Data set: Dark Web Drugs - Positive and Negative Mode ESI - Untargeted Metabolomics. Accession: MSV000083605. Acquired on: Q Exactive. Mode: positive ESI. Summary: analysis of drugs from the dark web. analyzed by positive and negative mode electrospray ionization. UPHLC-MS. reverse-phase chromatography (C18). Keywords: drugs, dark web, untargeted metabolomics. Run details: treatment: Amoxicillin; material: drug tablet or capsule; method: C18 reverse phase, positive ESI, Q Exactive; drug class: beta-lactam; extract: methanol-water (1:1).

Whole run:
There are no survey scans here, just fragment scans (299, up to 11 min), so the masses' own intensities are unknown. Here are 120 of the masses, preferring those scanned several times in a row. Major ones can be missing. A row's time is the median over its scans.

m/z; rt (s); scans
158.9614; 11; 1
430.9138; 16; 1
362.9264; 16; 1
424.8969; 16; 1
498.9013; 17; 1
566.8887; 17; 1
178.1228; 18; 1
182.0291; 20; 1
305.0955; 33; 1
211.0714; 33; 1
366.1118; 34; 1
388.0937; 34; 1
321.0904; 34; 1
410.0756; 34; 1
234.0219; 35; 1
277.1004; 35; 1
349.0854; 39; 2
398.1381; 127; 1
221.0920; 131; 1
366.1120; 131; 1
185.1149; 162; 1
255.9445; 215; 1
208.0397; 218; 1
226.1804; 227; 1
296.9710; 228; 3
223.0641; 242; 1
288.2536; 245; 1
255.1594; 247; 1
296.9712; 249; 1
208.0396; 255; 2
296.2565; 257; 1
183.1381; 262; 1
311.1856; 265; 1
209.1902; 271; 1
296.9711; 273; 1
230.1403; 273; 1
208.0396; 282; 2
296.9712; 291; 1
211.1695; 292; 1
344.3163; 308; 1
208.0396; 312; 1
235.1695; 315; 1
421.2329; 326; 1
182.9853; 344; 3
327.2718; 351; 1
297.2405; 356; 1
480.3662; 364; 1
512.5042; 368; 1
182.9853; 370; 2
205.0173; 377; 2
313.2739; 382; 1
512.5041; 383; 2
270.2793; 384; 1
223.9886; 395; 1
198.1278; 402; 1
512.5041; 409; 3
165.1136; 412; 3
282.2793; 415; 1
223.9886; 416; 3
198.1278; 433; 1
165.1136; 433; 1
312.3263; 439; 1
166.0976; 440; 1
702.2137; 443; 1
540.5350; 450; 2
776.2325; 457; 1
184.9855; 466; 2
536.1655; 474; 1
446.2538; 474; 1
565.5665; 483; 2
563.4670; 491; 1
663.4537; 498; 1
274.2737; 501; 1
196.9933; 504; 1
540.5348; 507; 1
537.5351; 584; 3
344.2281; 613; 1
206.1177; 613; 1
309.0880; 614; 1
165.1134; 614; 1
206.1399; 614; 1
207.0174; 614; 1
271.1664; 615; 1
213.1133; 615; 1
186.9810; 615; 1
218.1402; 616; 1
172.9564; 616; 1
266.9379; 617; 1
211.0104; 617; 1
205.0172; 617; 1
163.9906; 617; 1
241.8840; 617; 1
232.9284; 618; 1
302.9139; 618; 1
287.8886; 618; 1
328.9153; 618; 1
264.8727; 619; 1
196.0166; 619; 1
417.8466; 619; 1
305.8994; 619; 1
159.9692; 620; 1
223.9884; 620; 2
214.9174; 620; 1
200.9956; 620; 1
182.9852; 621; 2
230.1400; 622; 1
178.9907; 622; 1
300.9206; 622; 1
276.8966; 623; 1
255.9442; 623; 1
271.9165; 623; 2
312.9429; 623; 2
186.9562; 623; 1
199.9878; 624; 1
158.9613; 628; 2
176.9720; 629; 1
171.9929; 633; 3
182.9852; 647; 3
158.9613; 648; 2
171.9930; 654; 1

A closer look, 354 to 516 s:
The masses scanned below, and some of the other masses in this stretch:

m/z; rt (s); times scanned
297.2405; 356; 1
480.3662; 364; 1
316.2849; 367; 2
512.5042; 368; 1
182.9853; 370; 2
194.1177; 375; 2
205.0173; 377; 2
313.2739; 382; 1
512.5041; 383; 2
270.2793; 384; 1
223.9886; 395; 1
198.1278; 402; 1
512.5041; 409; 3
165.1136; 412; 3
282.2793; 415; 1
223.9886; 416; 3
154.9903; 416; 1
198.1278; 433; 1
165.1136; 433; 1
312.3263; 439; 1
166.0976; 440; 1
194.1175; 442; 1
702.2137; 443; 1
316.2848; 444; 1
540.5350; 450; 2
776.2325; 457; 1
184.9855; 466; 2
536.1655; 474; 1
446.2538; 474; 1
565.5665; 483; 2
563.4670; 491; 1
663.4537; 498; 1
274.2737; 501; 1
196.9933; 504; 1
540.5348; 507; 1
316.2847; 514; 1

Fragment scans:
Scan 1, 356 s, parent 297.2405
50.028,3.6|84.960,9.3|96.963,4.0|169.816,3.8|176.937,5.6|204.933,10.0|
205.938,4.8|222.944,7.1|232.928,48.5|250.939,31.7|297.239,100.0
Likely inorganic or metal-containing ion.

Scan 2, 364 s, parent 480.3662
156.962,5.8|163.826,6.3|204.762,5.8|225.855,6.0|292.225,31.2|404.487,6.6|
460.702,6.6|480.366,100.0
Composition C26H51NNaO5+; not identified further. Another ion of the same compound would help confirm this.

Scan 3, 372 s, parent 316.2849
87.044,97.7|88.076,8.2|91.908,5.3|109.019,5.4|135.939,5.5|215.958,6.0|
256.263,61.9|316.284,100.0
Ion C18H38NO3+, likely [M+H]+ of C18H37NO3; structure open.
Fragment ions: 87.044: C4H7O2+; 88.076: C4H10NO+; 256.263: C16H34NO+ loss of C2H4O2; 316.284: C18H38NO3+ precursor
Possible structures for C18H37NO3 [M+H]+ (probability): 0.51 2-[dodecyl(2-hydroxyethyl)amino]ethyl acetate, CCCCCCCCCCCCN(CCO)CCOC(C)=O; 0.49 other

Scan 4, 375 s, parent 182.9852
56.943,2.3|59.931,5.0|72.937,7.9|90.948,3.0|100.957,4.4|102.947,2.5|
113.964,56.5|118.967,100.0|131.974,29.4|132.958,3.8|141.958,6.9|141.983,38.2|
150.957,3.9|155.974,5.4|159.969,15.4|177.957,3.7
Likely inorganic or metal-containing ion.

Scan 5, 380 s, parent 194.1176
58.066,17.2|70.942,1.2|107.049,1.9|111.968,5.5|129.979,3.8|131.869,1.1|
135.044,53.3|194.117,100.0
[M]+ of C11H16NO2; best candidate, uncertain: (4-carboxyphenyl)methyl-trimethylazanium, C[N+](C)(C)Cc1ccc(C(=O)O)cc1.
Fragment ions: 58.066: C3H8N+; 135.044: C8H7O2+ loss of C3H9N; 194.117: C11H16NO2+ precursor
Possible structures for C11H16NO2 [M]+ (probability): 0.58 (4-carboxyphenyl)methyl-trimethylazanium, C[N+](C)(C)Cc1ccc(C(=O)O)cc1; 0.06 (3-carboxyphenyl)methyl-trimethylazanium, C[N+](C)(C)Cc1cccc(C(=O)O)c1; 0.36 other

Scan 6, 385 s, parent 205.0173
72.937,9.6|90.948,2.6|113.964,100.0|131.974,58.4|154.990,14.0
Likely inorganic or metal-containing ion.

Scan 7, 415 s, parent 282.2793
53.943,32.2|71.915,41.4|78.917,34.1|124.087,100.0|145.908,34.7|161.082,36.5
Ion formula probably C18H36NO+. Much of the strong signal is not assigned to this ion.

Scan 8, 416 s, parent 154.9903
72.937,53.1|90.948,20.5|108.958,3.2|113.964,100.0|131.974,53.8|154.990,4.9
Likely inorganic or metal-containing ion.

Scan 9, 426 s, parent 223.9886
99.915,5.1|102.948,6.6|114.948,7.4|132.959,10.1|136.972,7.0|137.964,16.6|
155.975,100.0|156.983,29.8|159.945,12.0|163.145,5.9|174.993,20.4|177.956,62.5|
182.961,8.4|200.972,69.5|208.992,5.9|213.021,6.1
Likely inorganic or metal-containing ion.

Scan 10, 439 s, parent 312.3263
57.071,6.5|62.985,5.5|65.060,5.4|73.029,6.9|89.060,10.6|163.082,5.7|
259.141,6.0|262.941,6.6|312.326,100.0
Ion formula probably C20H42NO+.

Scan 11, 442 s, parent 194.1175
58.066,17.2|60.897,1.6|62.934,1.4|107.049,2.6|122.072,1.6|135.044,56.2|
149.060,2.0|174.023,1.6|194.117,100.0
[M]+ of C11H16NO2; best candidate, uncertain: (4-carboxyphenyl)methyl-trimethylazanium, C[N+](C)(C)Cc1ccc(C(=O)O)cc1.
Fragment ions: 58.066: C3H8N+; 107.049: C7H7O+ loss of C4H9NO; 135.044: C8H7O2+ loss of C3H9N; 194.117: C11H16NO2+ precursor
Possible structures for C11H16NO2 [M]+ (probability): 0.58 (4-carboxyphenyl)methyl-trimethylazanium, C[N+](C)(C)Cc1ccc(C(=O)O)cc1; 0.06 (3-carboxyphenyl)methyl-trimethylazanium, C[N+](C)(C)Cc1cccc(C(=O)O)c1; 0.36 other

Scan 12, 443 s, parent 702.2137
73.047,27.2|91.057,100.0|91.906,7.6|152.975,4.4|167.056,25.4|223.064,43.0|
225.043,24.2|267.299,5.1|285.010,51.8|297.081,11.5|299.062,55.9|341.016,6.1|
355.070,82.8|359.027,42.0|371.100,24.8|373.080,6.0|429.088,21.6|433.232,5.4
Likely siloxane background ion.

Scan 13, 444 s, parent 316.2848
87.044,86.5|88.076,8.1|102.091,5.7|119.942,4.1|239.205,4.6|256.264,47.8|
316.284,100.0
Ion C18H38NO3+, likely [M+H]+ of C18H37NO3; structure open.
Fragment ions: 87.044: C4H7O2+; 88.076: C4H10NO+; 102.091: C5H12NO+; 256.264: C16H34NO+ loss of C2H4O2; 316.284: C18H38NO3+ precursor
Possible structures for C18H37NO3 [M+H]+ (probability): 0.52 2-[dodecyl(2-hydroxyethyl)amino]ethyl acetate, CCCCCCCCCCCCN(CCO)CCOC(C)=O; 0.48 other

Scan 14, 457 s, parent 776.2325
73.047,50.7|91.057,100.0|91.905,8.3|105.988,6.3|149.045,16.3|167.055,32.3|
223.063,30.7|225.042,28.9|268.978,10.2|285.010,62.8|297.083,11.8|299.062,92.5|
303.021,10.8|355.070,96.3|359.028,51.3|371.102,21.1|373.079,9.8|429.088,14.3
Likely siloxane background ion.

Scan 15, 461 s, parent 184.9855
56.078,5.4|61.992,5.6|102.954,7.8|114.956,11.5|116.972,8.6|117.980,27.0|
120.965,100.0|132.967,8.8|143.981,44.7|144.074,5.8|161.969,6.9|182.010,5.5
Likely inorganic or metal-containing ion.

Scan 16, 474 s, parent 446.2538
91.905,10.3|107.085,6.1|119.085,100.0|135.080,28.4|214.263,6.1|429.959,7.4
Ion C25H36NO6+, likely [M+NH4]+ of C25H32O6; structure open.
Fragment ions: 107.085: C8H11+; 119.085: C9H11+; 135.080: C9H11O+
Possible structures for C25H32O6 [M+NH4]+ (probability): 0.13 Cc1ccc(C2OC(C(O)CO)C3OC(c4ccc(C)c(C)c4)OC(C)C3O2)cc1C; 0.09 Cc1ccc(C2OC3COC(c4ccc(C(C)C)cc4)OC3C(C(O)CO)O2)cc1C; 0.05 Cc1ccc(C2OCC3OC(c4ccc(C(C)C)cc4)OC(C(O)CO)C3O2)cc1C; 0.73 other

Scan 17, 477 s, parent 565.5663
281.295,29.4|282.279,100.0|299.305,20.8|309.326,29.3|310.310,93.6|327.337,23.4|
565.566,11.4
Likely N-[2-(hexadecanoylamino)ethyl]octadecanamide, CCCCCCCCCCCCCCCCCC(=O)NCCNC(=O)CCCCCCCCCCCCCCC or a close isomer (C36H72N2O2, [M+H]+). Class: Fatty Acyls.
Fragment ions: 281.295: C18H37N2+; 282.279: C18H36NO+; 299.305: C18H39N2O+; 309.326: C20H41N2+; 310.310: C20H40NO+; 327.337: C20H43N2O+; 565.566: C36H73N2O2+ precursor

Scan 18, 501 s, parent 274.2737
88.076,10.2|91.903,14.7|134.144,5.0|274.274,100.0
Ion formula probably C16H36NO2+.

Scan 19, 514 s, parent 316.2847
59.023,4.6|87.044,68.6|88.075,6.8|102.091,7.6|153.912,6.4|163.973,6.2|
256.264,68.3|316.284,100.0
[M+H]+ of C18H37NO3; a weak lead is 2-[dodecyl(2-hydroxyethyl)amino]ethyl acetate, CCCCCCCCCCCCN(CCO)CCOC(C)=O or something close to it.
Fragment ions: 87.044: C4H7O2+; 88.075: C4H10NO+; 102.091: C5H12NO+; 256.264: C16H34NO+ loss of C2H4O2; 316.284: C18H38NO3+ precursor
Possible structures for C18H37NO3 [M+H]+ (probability): 0.35 2-[dodecyl(2-hydroxyethyl)amino]ethyl acetate, CCCCCCCCCCCCN(CCO)CCOC(C)=O; 0.65 other

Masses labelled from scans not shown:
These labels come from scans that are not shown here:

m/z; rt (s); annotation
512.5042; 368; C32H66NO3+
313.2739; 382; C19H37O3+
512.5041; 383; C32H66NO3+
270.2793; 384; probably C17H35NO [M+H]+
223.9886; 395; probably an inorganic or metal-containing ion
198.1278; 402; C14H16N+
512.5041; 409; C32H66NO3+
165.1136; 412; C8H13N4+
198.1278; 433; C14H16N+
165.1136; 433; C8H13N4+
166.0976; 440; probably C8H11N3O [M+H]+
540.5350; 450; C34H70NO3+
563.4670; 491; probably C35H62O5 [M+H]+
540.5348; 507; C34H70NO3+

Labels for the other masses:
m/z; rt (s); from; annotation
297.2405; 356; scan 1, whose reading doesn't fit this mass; unknown
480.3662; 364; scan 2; probably C26H51NNaO5+
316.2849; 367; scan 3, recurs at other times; probably C18H37NO3 [M+H]+ (perhaps background, or a peak's tail)
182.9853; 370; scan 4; probably an inorganic or metal-containing ion
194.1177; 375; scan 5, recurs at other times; tentatively (4-carboxyphenyl)methyl-trimethylazanium, C11H16NO2 [M]+, usually a lab contaminant (perhaps background, or a peak's tail)
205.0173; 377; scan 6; probably an inorganic or metal-containing ion
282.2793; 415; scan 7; tentatively C18H36NO+ (the spectrum may be mixed)
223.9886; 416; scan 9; probably an inorganic or metal-containing ion
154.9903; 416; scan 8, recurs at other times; probably an inorganic or metal-containing ion (perhaps background, or a peak's tail)
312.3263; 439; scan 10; tentatively C20H42NO+
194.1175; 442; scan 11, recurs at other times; tentatively (4-carboxyphenyl)methyl-trimethylazanium, C11H16NO2 [M]+, usually a lab contaminant (perhaps background, or a peak's tail)
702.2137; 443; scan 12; probably a siloxane background ion
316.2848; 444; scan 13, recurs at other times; probably C18H37NO3 [M+H]+ (perhaps background, or a peak's tail)
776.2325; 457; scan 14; probably a siloxane background ion
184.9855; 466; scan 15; probably an inorganic or metal-containing ion
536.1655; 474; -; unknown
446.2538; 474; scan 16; probably C25H32O6 [M+NH4]+
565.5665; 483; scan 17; likely N-[2-(hexadecanoylamino)ethyl]octadecanamide or an isomer, C36H72N2O2 [M+H]+, usually a lab contaminant
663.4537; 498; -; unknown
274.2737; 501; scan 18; tentatively C16H36NO2+
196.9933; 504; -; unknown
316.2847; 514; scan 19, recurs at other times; tentatively 2-[dodecyl(2-hydroxyethyl)amino]ethyl acetate or an isomer, C18H37NO3 [M+H]+, usually a lab contaminant (perhaps background, or a peak's tail)